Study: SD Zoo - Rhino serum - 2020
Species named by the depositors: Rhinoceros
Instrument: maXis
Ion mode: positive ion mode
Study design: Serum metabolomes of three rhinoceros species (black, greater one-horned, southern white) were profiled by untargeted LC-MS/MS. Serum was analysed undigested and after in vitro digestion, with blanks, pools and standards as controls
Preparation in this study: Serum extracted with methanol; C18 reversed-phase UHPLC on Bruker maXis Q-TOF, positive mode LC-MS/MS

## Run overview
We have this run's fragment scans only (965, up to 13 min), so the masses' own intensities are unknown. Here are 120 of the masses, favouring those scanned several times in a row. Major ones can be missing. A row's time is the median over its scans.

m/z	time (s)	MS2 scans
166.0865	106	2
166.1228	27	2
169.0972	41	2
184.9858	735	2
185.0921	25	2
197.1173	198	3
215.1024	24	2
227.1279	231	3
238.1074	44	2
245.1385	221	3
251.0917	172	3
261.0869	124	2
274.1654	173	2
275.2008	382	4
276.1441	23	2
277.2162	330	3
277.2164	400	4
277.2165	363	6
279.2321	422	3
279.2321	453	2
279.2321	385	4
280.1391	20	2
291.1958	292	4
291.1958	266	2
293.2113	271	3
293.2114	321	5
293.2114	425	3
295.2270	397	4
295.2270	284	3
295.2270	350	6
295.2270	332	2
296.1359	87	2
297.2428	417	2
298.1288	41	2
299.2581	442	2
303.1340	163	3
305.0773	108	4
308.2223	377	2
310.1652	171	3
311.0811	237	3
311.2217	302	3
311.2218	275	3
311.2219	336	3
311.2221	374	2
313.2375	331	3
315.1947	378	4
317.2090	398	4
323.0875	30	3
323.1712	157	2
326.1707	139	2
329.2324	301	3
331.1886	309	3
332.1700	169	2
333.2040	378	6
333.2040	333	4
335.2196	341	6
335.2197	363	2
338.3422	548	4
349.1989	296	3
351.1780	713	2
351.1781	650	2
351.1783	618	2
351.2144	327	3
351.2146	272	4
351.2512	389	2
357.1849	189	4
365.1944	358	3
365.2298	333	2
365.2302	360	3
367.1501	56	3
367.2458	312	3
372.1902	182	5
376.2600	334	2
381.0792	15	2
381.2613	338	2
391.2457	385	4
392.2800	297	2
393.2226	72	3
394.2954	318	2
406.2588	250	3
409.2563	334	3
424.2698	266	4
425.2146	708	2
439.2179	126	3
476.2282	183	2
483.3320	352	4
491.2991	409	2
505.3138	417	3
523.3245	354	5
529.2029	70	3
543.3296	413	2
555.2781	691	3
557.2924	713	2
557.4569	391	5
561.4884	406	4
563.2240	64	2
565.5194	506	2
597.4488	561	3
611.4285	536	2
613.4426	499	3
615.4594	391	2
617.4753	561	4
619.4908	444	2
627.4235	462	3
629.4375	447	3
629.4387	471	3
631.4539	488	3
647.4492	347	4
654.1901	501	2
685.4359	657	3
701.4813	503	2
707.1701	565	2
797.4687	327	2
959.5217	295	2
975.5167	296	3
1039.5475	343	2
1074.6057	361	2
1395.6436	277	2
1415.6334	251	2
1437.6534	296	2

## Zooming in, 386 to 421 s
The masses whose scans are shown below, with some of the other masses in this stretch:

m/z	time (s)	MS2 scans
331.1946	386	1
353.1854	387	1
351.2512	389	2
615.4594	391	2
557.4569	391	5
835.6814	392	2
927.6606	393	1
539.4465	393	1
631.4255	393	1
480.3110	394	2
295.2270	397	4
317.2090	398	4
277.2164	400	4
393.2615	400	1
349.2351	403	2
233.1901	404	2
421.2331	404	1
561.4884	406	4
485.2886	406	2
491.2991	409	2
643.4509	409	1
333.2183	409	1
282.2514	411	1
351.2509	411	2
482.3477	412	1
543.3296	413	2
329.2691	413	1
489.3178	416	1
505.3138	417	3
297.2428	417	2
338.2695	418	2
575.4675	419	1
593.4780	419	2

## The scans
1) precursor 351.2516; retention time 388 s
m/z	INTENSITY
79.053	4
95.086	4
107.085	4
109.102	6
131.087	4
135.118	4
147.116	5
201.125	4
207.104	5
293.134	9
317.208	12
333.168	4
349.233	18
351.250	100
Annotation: By mass alone: 109.102 C8H13+, 107.085 C8H11+, 95.086 C7H11+. Formula: undetermined. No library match.

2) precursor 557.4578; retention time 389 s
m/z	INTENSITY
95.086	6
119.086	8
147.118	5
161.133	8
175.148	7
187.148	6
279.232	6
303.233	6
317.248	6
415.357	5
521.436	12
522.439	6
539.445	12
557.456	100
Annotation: Best ion formula, uncertain: C36H61O4+. Confidence 0.81.
Peak assignments: m/z 557.456 C36H61O4+ precursor | m/z 521.436 C36H57O2+ loss of 2 H2O | m/z 415.357 C28H47O2+ loss of C8H14O2 | m/z 317.248 C21H33O2+ | m/z 303.233 C20H31O2+ | m/z 187.148 C14H19+ | m/z 175.148 C13H19+ | m/z 161.133 C12H17+ | m/z 147.118 C11H15+ | m/z 119.086 C9H11+ | m/z 95.086 C7H11+

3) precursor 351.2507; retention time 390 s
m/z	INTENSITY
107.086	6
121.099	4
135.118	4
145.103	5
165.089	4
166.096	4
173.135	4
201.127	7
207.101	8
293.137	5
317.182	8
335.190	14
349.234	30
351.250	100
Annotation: By mass alone: 107.086 C8H11+. Formula: undetermined. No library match.

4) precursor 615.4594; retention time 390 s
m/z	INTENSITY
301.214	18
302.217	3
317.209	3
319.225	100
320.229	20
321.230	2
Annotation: The ion is C36H64NaO6+. Confidence 0.96.
Peak assignments: m/z 319.225 C18H32NaO3+ | m/z 301.214 C18H30NaO2+

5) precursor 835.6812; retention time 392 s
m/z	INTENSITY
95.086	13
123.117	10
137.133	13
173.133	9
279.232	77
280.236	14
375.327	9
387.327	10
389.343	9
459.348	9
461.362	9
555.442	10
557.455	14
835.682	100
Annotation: Best ion formula, uncertain: C54H91O6+.
Peak assignments: m/z 835.682 C54H91O6+ precursor | m/z 555.442 C36H59O4+ | m/z 459.348 C29H47O4+ | m/z 389.343 C26H45O2+ | m/z 387.327 C26H43O2+ | m/z 375.327 C25H43O2+ | m/z 279.232 C18H31O2+ | m/z 173.133 C13H17+ | m/z 137.133 C10H17+ | m/z 123.117 C9H15+ | m/z 95.086 C7H11+

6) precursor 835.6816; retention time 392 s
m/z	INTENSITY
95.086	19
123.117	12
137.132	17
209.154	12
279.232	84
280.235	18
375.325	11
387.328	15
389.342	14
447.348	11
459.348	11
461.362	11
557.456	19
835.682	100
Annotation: Best ion formula, uncertain: C54H91O6+.
Peak assignments: m/z 835.682 C54H91O6+ precursor | m/z 459.348 C29H47O4+ | m/z 447.348 C28H47O4+ | m/z 389.342 C26H45O2+ | m/z 387.328 C26H43O2+ | m/z 279.232 C18H31O2+ | m/z 209.154 C13H21O2+ | m/z 137.132 C10H17+ | m/z 123.117 C9H15+ | m/z 95.086 C7H11+

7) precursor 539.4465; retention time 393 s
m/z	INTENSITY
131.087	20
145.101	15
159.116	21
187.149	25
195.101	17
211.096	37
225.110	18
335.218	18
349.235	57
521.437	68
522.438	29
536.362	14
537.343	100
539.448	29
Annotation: Best ion formula, uncertain: C36H59O3+. A better scan would help confirm this.

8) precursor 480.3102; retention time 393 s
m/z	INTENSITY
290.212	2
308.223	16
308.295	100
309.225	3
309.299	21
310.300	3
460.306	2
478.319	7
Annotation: C23H47NO7P+; most likely C23H46NO7P as [M+H]+. No structure assigned. Confidence 0.89.
Chance of each structure for C23H46NO7P [M+H]+: GP-NAE 18:1, CCCCCCCCC=CCCCCCCCC(=O)NCCOP(=O)(O)OCC(O)CO, p=0.49 | CCCCCCCCC=CCCCCCCCC(=O)C(CN)OP(=O)(O)OCC(O)CO, p=0.03 | other, p=0.48
Peak assignments: m/z 308.295 C20H38NO+ loss of C3H9O6P

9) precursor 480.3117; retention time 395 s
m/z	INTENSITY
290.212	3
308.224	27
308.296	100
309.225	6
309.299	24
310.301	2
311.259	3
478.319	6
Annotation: Ranked ion formulas (unconfirmed): C30H42NO4+ 0.54. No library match.

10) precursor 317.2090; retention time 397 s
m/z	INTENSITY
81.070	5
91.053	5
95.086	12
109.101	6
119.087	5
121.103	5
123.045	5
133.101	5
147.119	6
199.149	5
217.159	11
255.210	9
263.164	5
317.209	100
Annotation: Tentatively the lipid FA 18:3;O (C18H30O3, [M+Na]+). This ion alone may not settle the call. Confidence 0.52.
Peak assignments: m/z 317.209 C18H30NaO3+ precursor | m/z 217.159 C15H21O+ | m/z 199.149 C15H19+ | m/z 133.101 C10H13+ loss of C8H17NaO3 | m/z 123.045 C7H7O2+ loss of C11H23NaO | m/z 109.101 C8H13+ | m/z 95.086 C7H11+ | m/z 81.070 C6H9+

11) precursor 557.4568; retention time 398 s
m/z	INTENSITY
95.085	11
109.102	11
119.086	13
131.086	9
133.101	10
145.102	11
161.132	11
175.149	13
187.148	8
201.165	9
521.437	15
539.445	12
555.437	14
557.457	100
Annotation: Best ion formula, uncertain: C36H61O4+. A better scan would help confirm this. Confidence 0.88.
Peak assignments: m/z 557.457 C36H61O4+ precursor | m/z 521.437 C36H57O2+ loss of 2 H2O | m/z 187.148 C14H19+ | m/z 175.149 C13H19+ | m/z 161.132 C12H17+ | m/z 145.102 C11H13+ | m/z 133.101 C10H13+ | m/z 131.086 C10H11+ | m/z 119.086 C9H11+ | m/z 109.102 C8H13+ | m/z 95.085 C7H11+

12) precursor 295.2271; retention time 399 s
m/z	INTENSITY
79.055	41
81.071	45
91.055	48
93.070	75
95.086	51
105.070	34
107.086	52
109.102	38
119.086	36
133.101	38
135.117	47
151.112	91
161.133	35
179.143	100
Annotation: Elutes with scan 10, and the two masses fit one molecule, C18H30O3, as [M+Na]+ there and [M+H]+ here. So this ion is probably C18H31O3+.
Peak assignments: m/z 179.143 C12H19O+ loss of C6H12O2 | m/z 161.133 C12H17+ loss of C6H14O3 | m/z 151.112 C10H15O+ loss of C8H16O2 | m/z 135.117 C10H15+ loss of C8H16O3 | m/z 133.101 C10H13+ loss of C8H18O3 | m/z 119.086 C9H11+ loss of C9H20O3 | m/z 109.102 C8H13+ loss of C10H18O3 | m/z 107.086 C8H11+ loss of C10H20O3 | m/z 105.070 C8H9+ loss of C10H22O3 | m/z 95.086 C7H11+ | m/z 93.070 C7H9+ | m/z 91.055 C7H7+ | m/z 81.071 C6H9+ | m/z 79.055 C6H7+

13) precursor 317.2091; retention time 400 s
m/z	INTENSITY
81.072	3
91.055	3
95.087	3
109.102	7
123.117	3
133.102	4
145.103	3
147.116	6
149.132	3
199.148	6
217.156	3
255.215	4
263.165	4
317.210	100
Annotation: The ion is C18H30NaO3+. This ion alone may not settle the call.

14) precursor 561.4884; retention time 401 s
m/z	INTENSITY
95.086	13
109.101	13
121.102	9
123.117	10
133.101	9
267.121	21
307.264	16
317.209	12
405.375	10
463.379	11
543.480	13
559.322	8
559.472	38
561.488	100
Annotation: The ion is C36H65O4+. Confidence 0.94.
Peak assignments: m/z 561.488 C36H65O4+ precursor | m/z 543.480 C36H63O3+ loss of H2O | m/z 463.379 C29H51O4+ loss of C7H14 | m/z 405.375 C27H49O2+ loss of C9H16O2 | m/z 307.264 C20H35O2+ | m/z 133.101 C10H13+ | m/z 123.117 C9H15+ | m/z 121.102 C9H13+ | m/z 109.101 C8H13+ | m/z 95.086 C7H11+

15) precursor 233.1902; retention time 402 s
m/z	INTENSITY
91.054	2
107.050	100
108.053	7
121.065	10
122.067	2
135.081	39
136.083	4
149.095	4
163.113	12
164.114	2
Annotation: The ion is C16H25O+. Confidence 1.00.
Peak assignments: m/z 163.113 C11H15O+ loss of C5H10 | m/z 135.081 C9H11O+ loss of C7H14 | m/z 121.065 C8H9O+ loss of C8H16 | m/z 107.050 C7H7O+ loss of C9H18

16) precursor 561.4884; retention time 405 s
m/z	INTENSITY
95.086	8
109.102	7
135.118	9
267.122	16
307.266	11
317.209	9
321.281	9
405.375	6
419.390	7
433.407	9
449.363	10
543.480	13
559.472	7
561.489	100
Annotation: The ion is C36H65O4+.

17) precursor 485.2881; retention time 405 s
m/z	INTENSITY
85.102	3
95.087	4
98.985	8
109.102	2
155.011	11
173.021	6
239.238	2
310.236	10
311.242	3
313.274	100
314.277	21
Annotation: Lipid LPG 16:0 (C22H45O9P, [M+H]+), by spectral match.
Peak assignments: m/z 313.274 C19H37O3+ loss of C3H9O6P | m/z 239.238 C16H31O+ | m/z 173.021 C3H10O6P+ | m/z 155.011 C3H8O5P+ | m/z 109.102 C8H13+

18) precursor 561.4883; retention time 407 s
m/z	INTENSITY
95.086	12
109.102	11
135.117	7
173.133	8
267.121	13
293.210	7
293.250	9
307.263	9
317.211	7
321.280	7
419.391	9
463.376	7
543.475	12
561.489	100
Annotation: Best ion formula, uncertain: C36H65O4+.

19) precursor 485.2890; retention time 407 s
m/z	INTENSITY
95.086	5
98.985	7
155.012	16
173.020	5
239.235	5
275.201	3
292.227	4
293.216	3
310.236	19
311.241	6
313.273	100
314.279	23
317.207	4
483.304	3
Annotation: Best ion formula, uncertain: C22H46O9P+. A better scan would help confirm this.

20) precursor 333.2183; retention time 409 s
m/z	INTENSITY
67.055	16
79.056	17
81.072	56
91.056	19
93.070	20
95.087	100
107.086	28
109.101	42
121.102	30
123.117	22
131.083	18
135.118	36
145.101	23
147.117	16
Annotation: By mass alone: 147.117 C11H15+, 145.101 C11H13+, 135.118 C10H15+, 121.102 C9H13+, 109.101 C8H13+, 107.086 C8H11+, 93.070 C7H9+. Formula: undetermined. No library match.

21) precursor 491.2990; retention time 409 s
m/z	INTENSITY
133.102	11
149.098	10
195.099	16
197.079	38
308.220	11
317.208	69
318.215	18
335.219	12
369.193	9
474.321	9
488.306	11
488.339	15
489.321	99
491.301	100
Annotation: Formula: undetermined. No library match.

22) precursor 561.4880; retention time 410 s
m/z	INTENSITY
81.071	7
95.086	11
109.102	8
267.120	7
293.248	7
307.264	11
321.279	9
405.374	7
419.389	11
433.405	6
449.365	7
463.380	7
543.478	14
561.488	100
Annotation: The ion is C36H65O4+. Confidence 0.99.
Peak assignments: m/z 561.488 C36H65O4+ precursor | m/z 543.478 C36H63O3+ loss of H2O | m/z 463.380 C29H51O4+ loss of C7H14 | m/z 449.365 C28H49O4+ loss of C8H16 | m/z 433.405 C29H53O2+ loss of C7H12O2 | m/z 419.389 C28H51O2+ loss of C8H14O2 | m/z 405.374 C27H49O2+ loss of C9H16O2 | m/z 321.279 C21H37O2+ | m/z 307.264 C20H35O2+ | m/z 293.248 C19H33O2+ | m/z 109.102 C8H13+ | m/z 95.086 C7H11+ | m/z 81.071 C6H9+

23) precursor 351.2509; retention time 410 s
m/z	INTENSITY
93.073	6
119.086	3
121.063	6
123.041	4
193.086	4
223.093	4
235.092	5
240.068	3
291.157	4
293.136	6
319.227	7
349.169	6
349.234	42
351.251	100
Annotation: The ion is C19H36NaO4+. This ion alone may not settle the call.

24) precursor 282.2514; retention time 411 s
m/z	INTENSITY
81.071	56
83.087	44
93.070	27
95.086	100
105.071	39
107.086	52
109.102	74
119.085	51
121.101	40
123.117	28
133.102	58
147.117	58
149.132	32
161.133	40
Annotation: Formula: undetermined. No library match.

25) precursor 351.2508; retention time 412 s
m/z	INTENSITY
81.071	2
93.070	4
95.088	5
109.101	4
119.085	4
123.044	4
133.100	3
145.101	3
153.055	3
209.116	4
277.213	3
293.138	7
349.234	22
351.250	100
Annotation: Best ion formula, uncertain: C19H36NaO4+. This ion alone may not settle the call.

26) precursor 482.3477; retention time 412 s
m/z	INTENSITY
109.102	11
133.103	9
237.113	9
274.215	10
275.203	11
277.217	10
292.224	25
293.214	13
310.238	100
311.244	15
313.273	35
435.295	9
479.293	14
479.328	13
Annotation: By mass alone: 109.102 C8H13+. Formula: undetermined. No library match.

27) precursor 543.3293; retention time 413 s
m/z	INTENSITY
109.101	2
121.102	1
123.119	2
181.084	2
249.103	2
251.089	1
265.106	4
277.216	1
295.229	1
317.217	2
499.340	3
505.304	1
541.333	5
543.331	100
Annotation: Best ion formula, uncertain: C30H48NaO7+. Confidence 0.56.
Peak assignments: m/z 543.331 C30H48NaO7+ precursor | m/z 499.340 C29H48NaO5+ loss of CO2 | m/z 277.216 C18H29O2+ | m/z 265.106 C12H18NaO5+ | m/z 181.084 C8H14NaO3+ | m/z 121.102 C9H13+ | m/z 109.101 C8H13+

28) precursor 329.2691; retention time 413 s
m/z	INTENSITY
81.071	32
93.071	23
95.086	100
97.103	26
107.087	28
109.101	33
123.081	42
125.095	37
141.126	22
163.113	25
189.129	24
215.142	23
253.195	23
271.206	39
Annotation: Best ion formula, uncertain: C19H37O4+. Confidence 0.80.
Peak assignments: m/z 125.095 C8H13O+ | m/z 123.081 C8H11O+ | m/z 109.101 C8H13+ | m/z 95.086 C7H11+ | m/z 93.071 C7H9+

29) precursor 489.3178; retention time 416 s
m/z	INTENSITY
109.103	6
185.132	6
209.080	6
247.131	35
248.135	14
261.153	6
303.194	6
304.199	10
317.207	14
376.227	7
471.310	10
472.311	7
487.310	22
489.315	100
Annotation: Formula: undetermined. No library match.

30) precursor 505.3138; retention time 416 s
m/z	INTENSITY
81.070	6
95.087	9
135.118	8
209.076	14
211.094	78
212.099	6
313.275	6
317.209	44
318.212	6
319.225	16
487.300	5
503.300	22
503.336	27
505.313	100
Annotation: Best ion formula, uncertain: C27H46NaO7+. A better scan would help confirm this. Confidence 0.85.
Peak assignments: m/z 505.313 C27H46NaO7+ precursor | m/z 319.225 C18H32NaO3+ loss of C9H14O4 | m/z 317.209 C18H30NaO3+ loss of C9H16O4 | m/z 313.275 C19H37O3+ loss of C8H9NaO4 | m/z 211.094 C9H16NaO4+ | m/z 135.118 C10H15+ | m/z 81.070 C6H9+

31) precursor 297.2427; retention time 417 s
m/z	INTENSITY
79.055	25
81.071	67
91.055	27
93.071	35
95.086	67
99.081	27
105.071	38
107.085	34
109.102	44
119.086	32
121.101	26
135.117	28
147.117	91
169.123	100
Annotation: The ion is C18H33O3+. Possibly formed in the source. Confidence 1.00.
Peak assignments: m/z 169.123 C10H17O2+ loss of C8H16O | m/z 147.117 C11H15+ | m/z 135.117 C10H15+ loss of C8H18O3 | m/z 121.101 C9H13+ loss of C9H20O3 | m/z 119.086 C9H11+ | m/z 109.102 C8H13+ loss of C10H20O3 | m/z 107.085 C8H11+ loss of C10H22O3 | m/z 105.071 C8H9+ | m/z 99.081 C6H11O+ loss of C12H22O2 | m/z 95.086 C7H11+ | m/z 93.071 C7H9+ | m/z 91.055 C7H7+ | m/z 81.071 C6H9+ | m/z 79.055 C6H7+

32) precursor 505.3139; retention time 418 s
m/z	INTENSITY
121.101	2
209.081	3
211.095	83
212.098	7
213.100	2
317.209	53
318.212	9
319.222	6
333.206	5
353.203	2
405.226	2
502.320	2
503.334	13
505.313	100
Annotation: Best ion formula, uncertain: C27H46NaO7+. Confidence 0.87.
Peak assignments: m/z 505.313 C27H46NaO7+ precursor | m/z 317.209 C18H30NaO3+ loss of C9H16O4 | m/z 211.095 C9H16NaO4+

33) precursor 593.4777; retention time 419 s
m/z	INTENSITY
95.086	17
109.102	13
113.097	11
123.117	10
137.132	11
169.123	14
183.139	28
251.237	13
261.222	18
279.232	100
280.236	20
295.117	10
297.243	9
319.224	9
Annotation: The ion is C36H65O6+. Confidence 0.99.
Peak assignments: m/z 297.243 C18H33O3+ | m/z 279.232 C18H31O2+ | m/z 261.222 C18H29O+ | m/z 251.237 C17H31O+ | m/z 183.139 C11H19O2+ | m/z 169.123 C10H17O2+ | m/z 137.132 C10H17+ | m/z 123.117 C9H15+ | m/z 113.097 C7H13O+ | m/z 109.102 C8H13+ | m/z 95.086 C7H11+

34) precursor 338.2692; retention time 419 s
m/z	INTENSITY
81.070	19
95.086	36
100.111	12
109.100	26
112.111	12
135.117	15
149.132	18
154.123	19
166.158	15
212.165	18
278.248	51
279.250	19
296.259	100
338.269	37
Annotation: The ion is C20H36NO3+. Confidence 0.98.
Peak assignments: m/z 338.269 C20H36NO3+ precursor | m/z 296.259 C18H34NO2+ loss of C2H2O | m/z 278.248 C18H32NO+ loss of C2H4O2 | m/z 212.165 C12H22NO2+ loss of C8H14O | m/z 154.123 C9H16NO+ loss of C11H20O2 | m/z 149.132 C11H17+ loss of C9H19NO3 | m/z 135.117 C10H15+ | m/z 100.111 C6H14N+ | m/z 95.086 C7H11+ | m/z 81.070 C6H9+

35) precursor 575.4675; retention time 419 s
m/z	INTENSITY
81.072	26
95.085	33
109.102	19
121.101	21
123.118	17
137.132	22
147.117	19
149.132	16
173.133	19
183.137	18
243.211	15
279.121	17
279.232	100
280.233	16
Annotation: Best ion formula, uncertain: C36H63O5+.

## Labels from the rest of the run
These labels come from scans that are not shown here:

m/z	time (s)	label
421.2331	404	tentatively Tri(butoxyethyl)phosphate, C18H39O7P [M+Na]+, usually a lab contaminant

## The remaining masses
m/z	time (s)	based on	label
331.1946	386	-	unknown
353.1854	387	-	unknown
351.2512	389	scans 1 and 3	unknown
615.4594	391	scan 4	C36H64NaO6+
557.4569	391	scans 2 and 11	tentatively C36H61O4+
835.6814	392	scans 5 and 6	tentatively C54H91O6+
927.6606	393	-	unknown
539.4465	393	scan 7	tentatively C36H59O3+
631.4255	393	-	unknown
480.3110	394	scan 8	probably C23H46NO7P [M+H]+
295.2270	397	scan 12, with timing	probably [M+H]+ of the molecule that gives 317.2090 (tentatively FA 18:3;O)
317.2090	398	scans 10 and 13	tentatively FA 18:3;O, C18H30O3 [M+Na]+
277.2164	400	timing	probably [M+H-H2O]+ of the molecule that gives 317.2090 (tentatively FA 18:3;O)
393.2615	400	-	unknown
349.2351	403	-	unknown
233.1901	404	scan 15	C16H25O+
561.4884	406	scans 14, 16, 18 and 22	C36H65O4+
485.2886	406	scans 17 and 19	putatively LPG 16:0, C22H45O9P [M+H]+
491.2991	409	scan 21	unknown
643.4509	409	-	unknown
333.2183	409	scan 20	unknown
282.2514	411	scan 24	unknown
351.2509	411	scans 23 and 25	probably C19H36NaO4+
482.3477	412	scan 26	unknown
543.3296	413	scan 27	tentatively C30H48NaO7+
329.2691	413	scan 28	tentatively C19H37O4+
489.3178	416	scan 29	unknown
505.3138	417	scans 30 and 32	tentatively C27H46NaO7+
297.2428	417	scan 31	C18H33O3+
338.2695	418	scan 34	C20H36NO3+
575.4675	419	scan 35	tentatively C36H63O5+
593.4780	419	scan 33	C36H65O6+

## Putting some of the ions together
- At 398 s, 3 masses probably come from one molecule, tentatively FA 18:3;O (C18H30O3): 317.2090 [M+Na]+, 295.2270 [M+H]+ and 277.2164 [M+H-H2O]+.